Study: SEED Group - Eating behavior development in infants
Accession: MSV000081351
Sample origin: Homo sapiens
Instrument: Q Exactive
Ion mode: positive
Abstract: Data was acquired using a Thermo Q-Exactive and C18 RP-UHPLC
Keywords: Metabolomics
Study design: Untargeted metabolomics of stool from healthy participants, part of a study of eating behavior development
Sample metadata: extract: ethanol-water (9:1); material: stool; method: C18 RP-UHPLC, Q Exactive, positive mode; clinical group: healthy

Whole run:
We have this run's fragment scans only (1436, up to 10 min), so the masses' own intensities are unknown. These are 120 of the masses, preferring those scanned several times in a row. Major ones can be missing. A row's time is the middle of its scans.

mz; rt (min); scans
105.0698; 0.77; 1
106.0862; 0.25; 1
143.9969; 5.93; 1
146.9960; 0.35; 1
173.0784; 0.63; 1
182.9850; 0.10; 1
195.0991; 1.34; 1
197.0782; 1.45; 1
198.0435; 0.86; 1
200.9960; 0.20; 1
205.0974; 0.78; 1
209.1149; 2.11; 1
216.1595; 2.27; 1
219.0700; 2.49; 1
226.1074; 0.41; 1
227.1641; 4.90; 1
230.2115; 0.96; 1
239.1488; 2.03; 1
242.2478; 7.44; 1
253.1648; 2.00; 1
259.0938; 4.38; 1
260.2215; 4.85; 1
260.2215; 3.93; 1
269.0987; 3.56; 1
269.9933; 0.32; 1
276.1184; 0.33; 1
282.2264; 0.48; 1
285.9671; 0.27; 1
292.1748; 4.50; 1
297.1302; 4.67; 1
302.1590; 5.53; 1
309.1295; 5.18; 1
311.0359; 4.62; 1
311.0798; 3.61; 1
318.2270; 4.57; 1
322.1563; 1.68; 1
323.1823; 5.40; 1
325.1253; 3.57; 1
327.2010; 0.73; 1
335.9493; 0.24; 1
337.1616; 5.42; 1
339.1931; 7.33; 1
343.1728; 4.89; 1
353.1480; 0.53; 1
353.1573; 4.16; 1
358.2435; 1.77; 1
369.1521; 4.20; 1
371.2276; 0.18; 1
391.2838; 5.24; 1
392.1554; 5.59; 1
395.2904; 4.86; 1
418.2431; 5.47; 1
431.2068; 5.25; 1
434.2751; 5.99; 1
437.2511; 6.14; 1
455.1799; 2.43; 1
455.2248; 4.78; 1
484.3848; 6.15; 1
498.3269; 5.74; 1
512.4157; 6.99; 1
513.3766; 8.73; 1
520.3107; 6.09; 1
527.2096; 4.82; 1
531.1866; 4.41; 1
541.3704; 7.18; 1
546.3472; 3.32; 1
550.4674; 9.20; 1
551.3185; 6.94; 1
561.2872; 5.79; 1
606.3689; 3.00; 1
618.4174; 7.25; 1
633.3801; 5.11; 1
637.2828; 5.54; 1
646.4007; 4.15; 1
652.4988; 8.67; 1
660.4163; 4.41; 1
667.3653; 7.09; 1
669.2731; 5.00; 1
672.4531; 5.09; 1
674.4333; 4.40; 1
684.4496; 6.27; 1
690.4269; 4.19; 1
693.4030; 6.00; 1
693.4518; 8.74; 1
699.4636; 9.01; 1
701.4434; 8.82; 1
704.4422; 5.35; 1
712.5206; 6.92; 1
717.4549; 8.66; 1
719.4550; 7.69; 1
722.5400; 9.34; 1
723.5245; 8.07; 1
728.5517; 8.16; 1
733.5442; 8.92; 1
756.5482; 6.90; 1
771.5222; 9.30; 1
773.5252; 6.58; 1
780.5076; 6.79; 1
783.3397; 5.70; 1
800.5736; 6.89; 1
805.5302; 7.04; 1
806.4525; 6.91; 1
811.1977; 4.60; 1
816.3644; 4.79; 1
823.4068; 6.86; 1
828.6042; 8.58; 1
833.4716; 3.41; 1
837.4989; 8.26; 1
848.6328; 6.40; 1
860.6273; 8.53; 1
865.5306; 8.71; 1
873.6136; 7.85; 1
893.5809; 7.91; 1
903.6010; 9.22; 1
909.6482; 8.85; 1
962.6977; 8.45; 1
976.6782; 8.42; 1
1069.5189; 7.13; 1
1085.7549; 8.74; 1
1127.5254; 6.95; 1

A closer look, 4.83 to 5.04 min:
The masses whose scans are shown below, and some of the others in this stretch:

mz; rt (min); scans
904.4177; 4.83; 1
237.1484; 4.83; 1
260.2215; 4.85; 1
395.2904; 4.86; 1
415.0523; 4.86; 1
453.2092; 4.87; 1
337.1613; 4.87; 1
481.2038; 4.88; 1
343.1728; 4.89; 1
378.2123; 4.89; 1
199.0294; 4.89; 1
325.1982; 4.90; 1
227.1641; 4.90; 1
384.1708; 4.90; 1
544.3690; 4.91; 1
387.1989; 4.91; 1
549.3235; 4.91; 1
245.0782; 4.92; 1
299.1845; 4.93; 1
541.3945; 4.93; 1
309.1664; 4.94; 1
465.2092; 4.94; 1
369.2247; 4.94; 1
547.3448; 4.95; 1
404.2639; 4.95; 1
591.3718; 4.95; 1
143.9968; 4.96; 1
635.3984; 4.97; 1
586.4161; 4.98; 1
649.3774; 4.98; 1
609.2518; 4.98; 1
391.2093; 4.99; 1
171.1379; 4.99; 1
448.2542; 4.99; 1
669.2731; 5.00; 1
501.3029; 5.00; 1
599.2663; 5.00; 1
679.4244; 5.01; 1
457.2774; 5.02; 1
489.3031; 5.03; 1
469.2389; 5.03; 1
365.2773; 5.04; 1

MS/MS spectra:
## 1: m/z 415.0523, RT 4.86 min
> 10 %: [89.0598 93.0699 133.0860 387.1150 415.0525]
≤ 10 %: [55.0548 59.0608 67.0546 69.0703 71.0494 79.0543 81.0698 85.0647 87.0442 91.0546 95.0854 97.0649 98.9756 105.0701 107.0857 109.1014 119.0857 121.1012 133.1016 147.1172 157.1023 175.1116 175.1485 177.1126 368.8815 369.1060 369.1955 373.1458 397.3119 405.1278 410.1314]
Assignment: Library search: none. No formula scored well. Small ions: 147.1172 C11H15+, 121.1012 C9H13+, 119.0857 C9H11+, 109.1014 C8H13+, 107.0857 C8H11+, 105.0701 C8H9+, 97.0649 C6H9O+, 95.0854 C7H11+, 93.0699 C7H9+, 89.0598 C4H9O2+, 87.0442 C4H7O2+, 81.0698 C6H9+, 79.0543 C6H7+, 67.0546 C5H7+, 59.0608 C2H7N2+, 55.0548 C4H7+.

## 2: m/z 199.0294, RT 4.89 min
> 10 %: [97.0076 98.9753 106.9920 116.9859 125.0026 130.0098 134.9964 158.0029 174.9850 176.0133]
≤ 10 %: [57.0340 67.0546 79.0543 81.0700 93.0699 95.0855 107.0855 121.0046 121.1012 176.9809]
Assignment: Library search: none. No formula scored well.

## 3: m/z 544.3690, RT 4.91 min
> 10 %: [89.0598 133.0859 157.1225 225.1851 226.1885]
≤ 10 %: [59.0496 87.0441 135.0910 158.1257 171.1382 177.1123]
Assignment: [M+NH4]+ of C25H50O11; best candidate, uncertain: CCCCCCC(=O)OCCOCCOCCOCCOCCOCCOCCOCCOCCO. Confidence 0.63.
Assigned peaks:
- 225.1851 C14H25O2+
- 171.1382 C10H19O2+
- 157.1225 C9H17O2+
- 89.0598 C4H9O2+
- 87.0441 C4H7O2+
- 59.0496 C3H7O+
Structure candidates for C25H50O11 [M+NH4]+, most likely first:
- 0.63 CCCCCCC(=O)OCCOCCOCCOCCOCCOCCOCCOCCOCCO
- 0.37 something else

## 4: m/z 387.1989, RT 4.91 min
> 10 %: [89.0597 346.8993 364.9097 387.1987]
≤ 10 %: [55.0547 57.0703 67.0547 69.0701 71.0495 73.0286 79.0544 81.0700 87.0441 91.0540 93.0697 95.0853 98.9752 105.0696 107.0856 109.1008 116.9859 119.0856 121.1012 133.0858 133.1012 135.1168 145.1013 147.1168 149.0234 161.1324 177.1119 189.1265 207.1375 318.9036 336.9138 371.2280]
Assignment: Ion formula probably C17H32NaO8+. This ion alone may not settle the call. Confidence 0.53.
Assigned peaks:
- 387.1987 C17H32NaO8+ (precursor)
- 207.1375 C13H19O2+
- 189.1265 C13H17O+
- 177.1119 C8H17O4+
- 161.1324 C12H17+
- 149.0234 C8H5O3+
- 147.1168 C11H15+
- 145.1013 C11H13+
- 135.1168 C10H15+
- 121.1012 C9H13+
- 119.0856 C9H11+
- 109.1008 C8H13+
- 107.0856 C8H11+
- 105.0696 C8H9+
- 95.0853 C7H11+
- 93.0697 C7H9+
- 91.0540 C7H7+
- 89.0597 C4H9O2+
- 87.0441 C4H7O2+
- 81.0700 C6H9+
- 79.0544 C6H7+
- 73.0286 C3H5O2+
- 71.0495 C4H7O+
- 69.0701 C5H9+
- 67.0547 C5H7+
- 57.0703 C4H9+
- 55.0547 C4H7+

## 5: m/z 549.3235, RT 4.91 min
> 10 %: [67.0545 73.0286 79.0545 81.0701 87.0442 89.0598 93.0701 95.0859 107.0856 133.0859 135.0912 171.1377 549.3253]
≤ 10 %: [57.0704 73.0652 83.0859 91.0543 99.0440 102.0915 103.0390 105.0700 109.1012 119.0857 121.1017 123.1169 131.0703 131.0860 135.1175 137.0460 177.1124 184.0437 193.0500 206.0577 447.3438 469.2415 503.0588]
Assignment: Elutes with scan 3, and the two masses fit one molecule, C25H50O11, as [M+NH4]+ there and [M+Na]+ here. Without that clue: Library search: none. Formula candidates: C23H45N6O9+, score 0.34. Small ions: 137.0460 C5H5N4O+, 135.0912 C8H11N2+, 131.0703 C6H11O3+, 121.1017 C9H13+, 119.0857 C9H11+, 109.1012 C8H13+, 107.0856 C8H11+, 105.0700 C8H9+, 103.0390 C4H7O3+, 99.0440 C5H7O2+, 95.0859 C7H11+, 93.0701 C7H9+, 91.0543 C7H7+, 89.0598 C4H9O2+, 87.0442 C4H7O2+, 81.0701 C6H9+, 79.0545 C6H7+, 73.0652 C4H9O+, 73.0286 C3H5O2+, 67.0545 C5H7+, 57.0704 C4H9+.

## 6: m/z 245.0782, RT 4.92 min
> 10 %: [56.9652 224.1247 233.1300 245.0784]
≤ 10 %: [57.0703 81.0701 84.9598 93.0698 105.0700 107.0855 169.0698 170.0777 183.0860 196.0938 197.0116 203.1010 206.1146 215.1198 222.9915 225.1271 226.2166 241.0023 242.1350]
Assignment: Ion formula probably C12H14NaO4+. This scan alone may not settle the call. Some main peaks are unassigned, so the spectrum may be mixed.

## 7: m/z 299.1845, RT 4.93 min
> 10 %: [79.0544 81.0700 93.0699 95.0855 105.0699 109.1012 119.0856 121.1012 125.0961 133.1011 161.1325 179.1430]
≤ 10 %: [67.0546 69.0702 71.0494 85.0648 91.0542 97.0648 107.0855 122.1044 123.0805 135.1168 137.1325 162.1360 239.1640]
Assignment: C16H27O5+; most likely C16H26O5 as [M+H]+. No structure assigned. Confidence 0.75.
Assigned peaks:
- 239.1640 C14H23O3+ loss of C2H4O2
- 179.1430 C12H19O+
- 161.1325 C12H17+
- 135.1168 C10H15+
- 125.0961 C8H13O+
- 123.0805 C8H11O+
- 121.1012 C9H13+
- 119.0856 C9H11+
- 109.1012 C8H13+
- 107.0855 C8H11+
- 105.0699 C8H9+
- 95.0855 C7H11+
- 93.0699 C7H9+
- 91.0542 C7H7+
- 81.0700 C6H9+
- 79.0544 C6H7+
- 71.0494 C4H7O+
- 67.0546 C5H7+

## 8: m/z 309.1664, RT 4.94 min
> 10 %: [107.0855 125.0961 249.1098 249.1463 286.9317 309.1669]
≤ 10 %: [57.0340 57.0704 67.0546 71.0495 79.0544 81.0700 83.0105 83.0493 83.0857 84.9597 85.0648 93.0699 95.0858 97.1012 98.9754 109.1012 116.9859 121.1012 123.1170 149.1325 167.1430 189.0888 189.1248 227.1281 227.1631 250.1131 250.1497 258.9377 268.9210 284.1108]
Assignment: Ion formula probably C15H26NaO5+. This scan alone may not settle the call. Confidence 0.65.
Assigned peaks:
- 309.1669 C15H26NaO5+ (precursor)
- 249.1463 C13H22NaO3+ loss of C2H4O2
- 249.1098 C12H18NaO4+ loss of C3H8O
- 227.1281 C12H19O4+ loss of C3H7NaO
- 189.1248 C11H18NaO+
- 189.0888 C10H14NaO2+
- 167.1430 C11H19O+
- 149.1325 C11H17+
- 125.0961 C8H13O+
- 123.1170 C9H15+
- 121.1012 C9H13+
- 109.1012 C8H13+
- 107.0855 C8H11+
- 97.1012 C7H13+
- 93.0699 C7H9+
- 85.0648 C5H9O+
- 83.0857 C6H11+
- 81.0700 C6H9+
- 79.0544 C6H7+
- 71.0495 C4H7O+
- 67.0546 C5H7+
- 57.0704 C4H9+
- 57.0340 C3H5O+

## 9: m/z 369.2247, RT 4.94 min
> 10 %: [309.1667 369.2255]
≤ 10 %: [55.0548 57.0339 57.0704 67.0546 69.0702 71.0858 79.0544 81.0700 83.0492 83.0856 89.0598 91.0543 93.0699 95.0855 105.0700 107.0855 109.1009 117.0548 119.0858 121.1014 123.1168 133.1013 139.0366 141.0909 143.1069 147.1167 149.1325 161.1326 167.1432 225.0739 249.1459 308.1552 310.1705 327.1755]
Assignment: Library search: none. Formula candidates: C18H34NaO6+, score 0.11. Small ions: 167.1432 C11H19O+, 161.1326 C12H17+, 149.1325 C11H17+, 147.1167 C11H15+, 143.1069 C8H15O2+, 141.0909 C8H13O2+, 123.1168 C9H15+, 121.1014 C9H13+, 119.0858 C9H11+, 117.0548 C5H9O3+, 109.1009 C8H13+, 107.0855 C8H11+, 105.0700 C8H9+, 95.0855 C7H11+, 93.0699 C7H9+, 91.0543 C7H7+, 89.0598 C4H9O2+, 83.0856 C6H11+, 83.0492 C5H7O+, 81.0700 C6H9+, 79.0544 C6H7+, 71.0858 C5H11+, 69.0702 C5H9+, 67.0546 C5H7+, 57.0704 C4H9+, 57.0339 C3H5O+, 55.0548 C4H7+.

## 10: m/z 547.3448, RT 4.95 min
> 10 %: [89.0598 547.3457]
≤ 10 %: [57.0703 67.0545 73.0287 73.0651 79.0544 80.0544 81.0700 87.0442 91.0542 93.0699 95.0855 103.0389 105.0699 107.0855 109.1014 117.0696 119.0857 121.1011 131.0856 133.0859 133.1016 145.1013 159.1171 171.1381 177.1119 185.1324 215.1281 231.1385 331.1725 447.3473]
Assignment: Ion formula probably C26H52NaO10+. This ion alone may not settle the call. Confidence 0.52.
Assigned peaks:
- 547.3457 C26H52NaO10+ (precursor)
- 331.1725 C14H28NaO7+
- 231.1385 C15H19O2+
- 215.1281 C11H19O4+
- 185.1324 C14H17+
- 177.1119 C8H17O4+
- 171.1381 C10H19O2+
- 159.1171 C12H15+
- 145.1013 C11H13+
- 131.0856 C10H11+
- 121.1011 C9H13+
- 119.0857 C9H11+
- 117.0696 C9H9+
- 109.1014 C8H13+
- 107.0855 C8H11+
- 105.0699 C8H9+
- 103.0389 C4H7O3+
- 95.0855 C7H11+
- 93.0699 C7H9+
- 91.0542 C7H7+
- 89.0598 C4H9O2+
- 87.0442 C4H7O2+
- 81.0700 C6H9+
- 79.0544 C6H7+
- 73.0651 C4H9O+
- 73.0287 C3H5O2+
- 67.0545 C5H7+
- 57.0703 C4H9+

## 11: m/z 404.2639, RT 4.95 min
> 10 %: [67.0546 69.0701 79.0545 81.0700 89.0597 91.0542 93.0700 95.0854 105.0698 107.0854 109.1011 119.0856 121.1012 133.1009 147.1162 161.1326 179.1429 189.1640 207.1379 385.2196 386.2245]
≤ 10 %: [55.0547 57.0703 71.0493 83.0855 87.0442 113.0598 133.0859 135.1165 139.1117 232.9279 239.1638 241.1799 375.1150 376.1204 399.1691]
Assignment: Ion formula probably C20H38NO7+. Confidence 0.56.
Assigned peaks:
- 241.1799 C14H25O3+
- 239.1638 C14H23O3+
- 207.1379 C13H19O2+
- 189.1640 C14H21+
- 179.1429 C12H19O+
- 161.1326 C12H17+
- 147.1162 C11H15+
- 139.1117 C9H15O+
- 135.1165 C10H15+
- 121.1012 C9H13+
- 119.0856 C9H11+
- 113.0598 C6H9O2+
- 109.1011 C8H13+
- 107.0854 C8H11+
- 105.0698 C8H9+
- 95.0854 C7H11+
- 93.0700 C7H9+
- 91.0542 C7H7+
- 89.0597 C4H9O2+
- 87.0442 C4H7O2+
- 83.0855 C6H11+
- 81.0700 C6H9+
- 79.0545 C6H7+
- 71.0493 C4H7O+
- 69.0701 C5H9+
- 67.0546 C5H7+
- 57.0703 C4H9+
- 55.0547 C4H7+

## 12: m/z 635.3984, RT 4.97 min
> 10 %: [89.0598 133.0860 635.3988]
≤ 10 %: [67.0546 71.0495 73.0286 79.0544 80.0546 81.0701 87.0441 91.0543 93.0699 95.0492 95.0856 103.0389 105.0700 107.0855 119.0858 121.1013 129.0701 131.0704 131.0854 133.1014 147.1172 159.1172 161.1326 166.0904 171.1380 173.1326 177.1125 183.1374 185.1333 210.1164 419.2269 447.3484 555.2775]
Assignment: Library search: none. Formula candidates: C32H59O12+, score 0.36. Small ions: 173.1326 C13H17+, 171.1380 C10H19O2+, 131.0854 C10H11+, 121.1013 C9H13+, 119.0858 C9H11+, 107.0855 C8H11+, 105.0700 C8H9+, 95.0856 C7H11+, 93.0699 C7H9+, 91.0543 C7H7+, 89.0598 C4H9O2+, 87.0441 C4H7O2+, 81.0701 C6H9+, 79.0544 C6H7+, 73.0286 C3H5O2+, 71.0495 C4H7O+, 67.0546 C5H7+.

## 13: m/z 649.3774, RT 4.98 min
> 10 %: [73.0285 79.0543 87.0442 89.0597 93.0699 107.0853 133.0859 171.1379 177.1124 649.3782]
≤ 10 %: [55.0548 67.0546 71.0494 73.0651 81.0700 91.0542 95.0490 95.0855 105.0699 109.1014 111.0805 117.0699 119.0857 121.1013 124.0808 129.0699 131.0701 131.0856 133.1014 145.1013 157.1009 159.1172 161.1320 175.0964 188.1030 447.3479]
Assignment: Ion formula probably C30H58NaO13+. This ion alone may not settle the call. Confidence 0.77.
Assigned peaks:
- 649.3782 C30H58NaO13+ (precursor)
- 447.3479 C28H47O4+
- 177.1124 C8H17O4+
- 171.1379 C10H19O2+
- 161.1320 C12H17+
- 131.0856 C10H11+
- 131.0701 C6H11O3+
- 129.0699 C10H9+
- 121.1013 C9H13+
- 119.0857 C9H11+
- 117.0699 C9H9+
- 109.1014 C8H13+
- 107.0853 C8H11+
- 105.0699 C8H9+
- 95.0855 C7H11+
- 95.0490 C6H7O+
- 93.0699 C7H9+
- 91.0542 C7H7+
- 89.0597 C4H9O2+
- 87.0442 C4H7O2+
- 81.0700 C6H9+
- 79.0543 C6H7+
- 73.0651 C4H9O+
- 73.0285 C3H5O2+
- 71.0494 C4H7O+
- 67.0546 C5H7+

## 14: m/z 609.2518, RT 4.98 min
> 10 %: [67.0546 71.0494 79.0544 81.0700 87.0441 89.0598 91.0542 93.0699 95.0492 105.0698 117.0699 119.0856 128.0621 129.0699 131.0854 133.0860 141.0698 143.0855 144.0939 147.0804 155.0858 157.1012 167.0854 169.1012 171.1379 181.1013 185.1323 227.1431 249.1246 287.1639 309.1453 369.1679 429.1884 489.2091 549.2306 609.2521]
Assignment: C28H42NaO13+; most likely C28H42O13 as [M+Na]+. No structure assigned. Confidence 0.84.
Assigned peaks:
- 609.2521 C28H42NaO13+ (precursor)
- 549.2306 C26H38NaO11+ loss of C2H4O2
- 489.2091 C24H34NaO9+
- 429.1884 C22H30NaO7+
- 369.1679 C20H26NaO5+
- 309.1453 C18H22NaO3+
- 287.1639 C18H23O3+
- 249.1246 C16H18NaO+
- 227.1431 C16H19O+
- 185.1323 C14H17+
- 181.1013 C14H13+
- 171.1379 C10H19O2+
- 169.1012 C13H13+
- 167.0854 C13H11+
- 157.1012 C12H13+
- 155.0858 C12H11+
- 147.0804 C10H11O+
- 144.0939 C11H12+•
- 143.0855 C11H11+
- 141.0698 C11H9+
- 131.0854 C10H11+
- 129.0699 C10H9+
- 128.0621 C10H8+•
- 119.0856 C9H11+
- 117.0699 C9H9+
- 105.0698 C8H9+
- 95.0492 C6H7O+
- 93.0699 C7H9+
- 91.0542 C7H7+
- 89.0598 C4H9O2+
- 87.0441 C4H7O2+
- 81.0700 C6H9+
- 79.0544 C6H7+
- 71.0494 C4H7O+
- 67.0546 C5H7+

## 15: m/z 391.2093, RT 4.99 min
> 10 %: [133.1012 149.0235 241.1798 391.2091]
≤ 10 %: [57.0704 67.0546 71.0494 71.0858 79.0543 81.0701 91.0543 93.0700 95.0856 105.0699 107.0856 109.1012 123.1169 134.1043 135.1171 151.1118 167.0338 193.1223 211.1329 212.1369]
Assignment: Ion formula probably C20H32NaO6+. This scan alone may not settle the call. Confidence 0.86.
Assigned peaks:
- 391.2091 C20H32NaO6+ (precursor)
- 241.1798 C14H25O3+
- 211.1329 C12H19O3+
- 193.1223 C12H17O2+
- 167.0338 C8H7O4+
- 151.1118 C10H15O+
- 149.0235 C8H5O3+
- 109.1012 C8H13+
- 107.0856 C8H11+
- 105.0699 C8H9+
- 95.0856 C7H11+
- 93.0700 C7H9+
- 91.0543 C7H7+
- 81.0701 C6H9+
- 79.0543 C6H7+
- 71.0858 C5H11+
- 71.0494 C4H7O+
- 57.0704 C4H9+

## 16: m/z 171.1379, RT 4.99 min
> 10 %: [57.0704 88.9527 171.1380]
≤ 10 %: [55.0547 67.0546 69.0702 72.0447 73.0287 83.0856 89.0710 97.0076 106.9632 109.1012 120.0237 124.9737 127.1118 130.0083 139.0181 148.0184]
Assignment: Tentatively 2-hydroxyethyl octanoate, CCCCCCCC(=O)OCCO or a related isomer (C10H20O3, [M+H-H2O]+). Confidence 0.51.
Assigned peaks:
- 171.1380 C10H19O2+ (precursor)
- 127.1118 C8H15O+ loss of C2H4O
- 109.1012 C8H13+ loss of C2H6O2
- 83.0856 C6H11+ loss of C4H8O2
- 73.0287 C3H5O2+ loss of C7H14
- 69.0702 C5H9+
- 67.0546 C5H7+
- 57.0704 C4H9+
- 55.0547 C4H7+
Structure candidates for C10H20O3 [M+H-H2O]+, most likely first:
- 0.19 2-hydroxyethyl octanoate, CCCCCCCC(=O)OCCO
- 0.81 something else

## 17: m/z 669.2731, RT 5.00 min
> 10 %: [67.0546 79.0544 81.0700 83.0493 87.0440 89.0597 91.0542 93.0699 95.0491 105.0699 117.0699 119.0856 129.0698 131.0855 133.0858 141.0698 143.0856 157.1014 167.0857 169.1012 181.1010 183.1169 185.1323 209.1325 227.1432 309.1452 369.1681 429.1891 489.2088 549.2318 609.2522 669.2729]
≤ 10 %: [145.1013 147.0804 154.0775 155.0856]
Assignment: Ion formula probably C30H46NaO15+. This ion alone may not settle the call. Confidence 0.77.
Assigned peaks:
- 669.2729 C30H46NaO15+ (precursor)
- 609.2522 C28H42NaO13+ loss of C2H4O2
- 489.2088 C24H34NaO9+
- 429.1891 C22H30NaO7+
- 369.1681 C20H26NaO5+
- 309.1452 C18H22NaO3+
- 227.1432 C16H19O+
- 209.1325 C16H17+
- 185.1323 C14H17+
- 183.1169 C14H15+
- 181.1010 C14H13+
- 169.1012 C13H13+
- 167.0857 C13H11+
- 157.1014 C12H13+
- 155.0856 C12H11+
- 147.0804 C10H11O+
- 145.1013 C11H13+
- 143.0856 C11H11+
- 141.0698 C11H9+
- 131.0855 C10H11+
- 129.0698 C10H9+
- 119.0856 C9H11+
- 117.0699 C9H9+
- 105.0699 C8H9+
- 95.0491 C6H7O+
- 93.0699 C7H9+
- 91.0542 C7H7+
- 89.0597 C4H9O2+
- 87.0440 C4H7O2+
- 83.0493 C5H7O+
- 81.0700 C6H9+
- 79.0544 C6H7+
- 67.0546 C5H7+

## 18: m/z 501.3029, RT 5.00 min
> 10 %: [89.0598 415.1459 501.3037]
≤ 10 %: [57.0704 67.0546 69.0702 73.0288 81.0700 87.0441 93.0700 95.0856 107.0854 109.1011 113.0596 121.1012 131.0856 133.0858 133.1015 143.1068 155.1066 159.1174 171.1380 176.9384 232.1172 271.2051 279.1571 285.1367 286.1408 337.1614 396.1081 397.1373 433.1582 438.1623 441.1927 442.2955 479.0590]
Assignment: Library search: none. No formula scored well. Small ions: 171.1380 C10H19O2+, 159.1174 C12H15+, 155.1066 C9H15O2+, 143.1068 C8H15O2+, 131.0856 C10H11+, 121.1012 C9H13+, 113.0596 C6H9O2+, 109.1011 C8H13+, 107.0854 C8H11+, 95.0856 C7H11+, 93.0700 C7H9+, 89.0598 C4H9O2+, 87.0441 C4H7O2+, 81.0700 C6H9+, 73.0288 C3H5O2+, 69.0702 C5H9+, 67.0546 C5H7+, 57.0704 C4H9+.

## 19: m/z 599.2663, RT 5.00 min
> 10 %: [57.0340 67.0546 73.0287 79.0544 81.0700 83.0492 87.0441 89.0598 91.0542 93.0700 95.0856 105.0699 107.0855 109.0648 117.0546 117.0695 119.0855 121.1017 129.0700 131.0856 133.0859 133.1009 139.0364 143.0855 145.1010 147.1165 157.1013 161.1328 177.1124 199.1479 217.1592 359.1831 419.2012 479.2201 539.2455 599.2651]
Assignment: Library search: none. No formula scored well. Mass differences fit C2H4O2 to 539.2455. Small ions: 161.1328 C12H17+, 157.1013 C12H13+, 147.1165 C11H15+, 145.1010 C11H13+, 143.0855 C11H11+, 131.0856 C10H11+, 129.0700 C10H9+, 121.1017 C9H13+, 119.0855 C9H11+, 117.0695 C9H9+, 117.0546 C5H9O3+, 109.0648 C7H9O+, 107.0855 C8H11+, 105.0699 C8H9+, 95.0856 C7H11+, 93.0700 C7H9+, 91.0542 C7H7+, 89.0598 C4H9O2+, 87.0441 C4H7O2+, 83.0492 C5H7O+, 81.0700 C6H9+, 79.0544 C6H7+, 73.0287 C3H5O2+, 67.0546 C5H7+, 57.0340 C3H5O+.

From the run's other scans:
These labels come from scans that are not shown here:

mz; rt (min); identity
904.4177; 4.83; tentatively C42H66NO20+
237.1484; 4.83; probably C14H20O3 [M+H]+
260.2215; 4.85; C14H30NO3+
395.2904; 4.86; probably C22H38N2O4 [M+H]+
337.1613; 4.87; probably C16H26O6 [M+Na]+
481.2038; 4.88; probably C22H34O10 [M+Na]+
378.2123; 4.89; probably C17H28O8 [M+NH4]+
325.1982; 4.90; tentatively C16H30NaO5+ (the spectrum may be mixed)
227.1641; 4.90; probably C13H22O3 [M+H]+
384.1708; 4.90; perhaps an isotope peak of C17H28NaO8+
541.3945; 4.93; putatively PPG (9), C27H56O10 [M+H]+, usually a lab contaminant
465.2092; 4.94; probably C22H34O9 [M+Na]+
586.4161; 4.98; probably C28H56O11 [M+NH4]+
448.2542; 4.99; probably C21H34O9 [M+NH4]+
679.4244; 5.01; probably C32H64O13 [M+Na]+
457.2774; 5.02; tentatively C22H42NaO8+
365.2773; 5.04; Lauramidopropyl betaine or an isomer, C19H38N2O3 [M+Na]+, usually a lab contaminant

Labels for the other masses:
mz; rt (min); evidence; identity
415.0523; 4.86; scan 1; unknown
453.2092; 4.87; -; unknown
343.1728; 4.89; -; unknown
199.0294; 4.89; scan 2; unknown
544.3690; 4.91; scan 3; tentatively CCCCCCC(=O)OCCOCCOCCOCCOCCOCCOCCOCCOCCO, C25H50O11 [M+NH4]+, usually a lab contaminant
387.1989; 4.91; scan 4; tentatively C17H32NaO8+
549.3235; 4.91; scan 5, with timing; probably [M+Na]+ of the molecule that gives 544.3690 (tentatively CCCCCCC(=O)OCCOCCOCCOCCOCCOCCOCCOCCOCCO), usually a lab contaminant
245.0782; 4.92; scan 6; tentatively C12H14NaO4+ (the spectrum may be mixed)
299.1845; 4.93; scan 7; probably C16H26O5 [M+H]+
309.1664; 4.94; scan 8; tentatively C15H26NaO5+
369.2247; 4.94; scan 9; unknown
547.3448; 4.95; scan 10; tentatively C26H52NaO10+
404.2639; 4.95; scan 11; tentatively C20H38NO7+
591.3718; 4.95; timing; probably [M+Na]+ of the molecule that gives 586.4161 (C28H56O11)
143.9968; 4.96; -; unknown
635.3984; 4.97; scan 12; unknown
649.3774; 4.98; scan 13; tentatively C30H58NaO13+
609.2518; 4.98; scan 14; probably C28H42O13 [M+Na]+
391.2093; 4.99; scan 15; tentatively C20H32NaO6+
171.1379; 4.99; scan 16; tentatively 2-hydroxyethyl octanoate or an isomer, C10H20O3 [M+H-H2O]+
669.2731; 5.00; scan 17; tentatively C30H46NaO15+
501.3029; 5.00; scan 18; unknown
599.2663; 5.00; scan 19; unknown
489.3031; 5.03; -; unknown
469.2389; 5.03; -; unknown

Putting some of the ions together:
- At 4.91 min, 2 masses probably come from one molecule, tentatively CCCCCCC(=O)OCCOCCOCCOCCOCCOCCOCCOCCOCCO (C25H50O11), usually a lab contaminant: 544.3690 [M+NH4]+ and 549.3235 [M+Na]+.
- At 4.98 min, 2 masses probably come from one molecule, C28H56O11: 586.4161 [M+NH4]+ and 591.3718 [M+Na]+.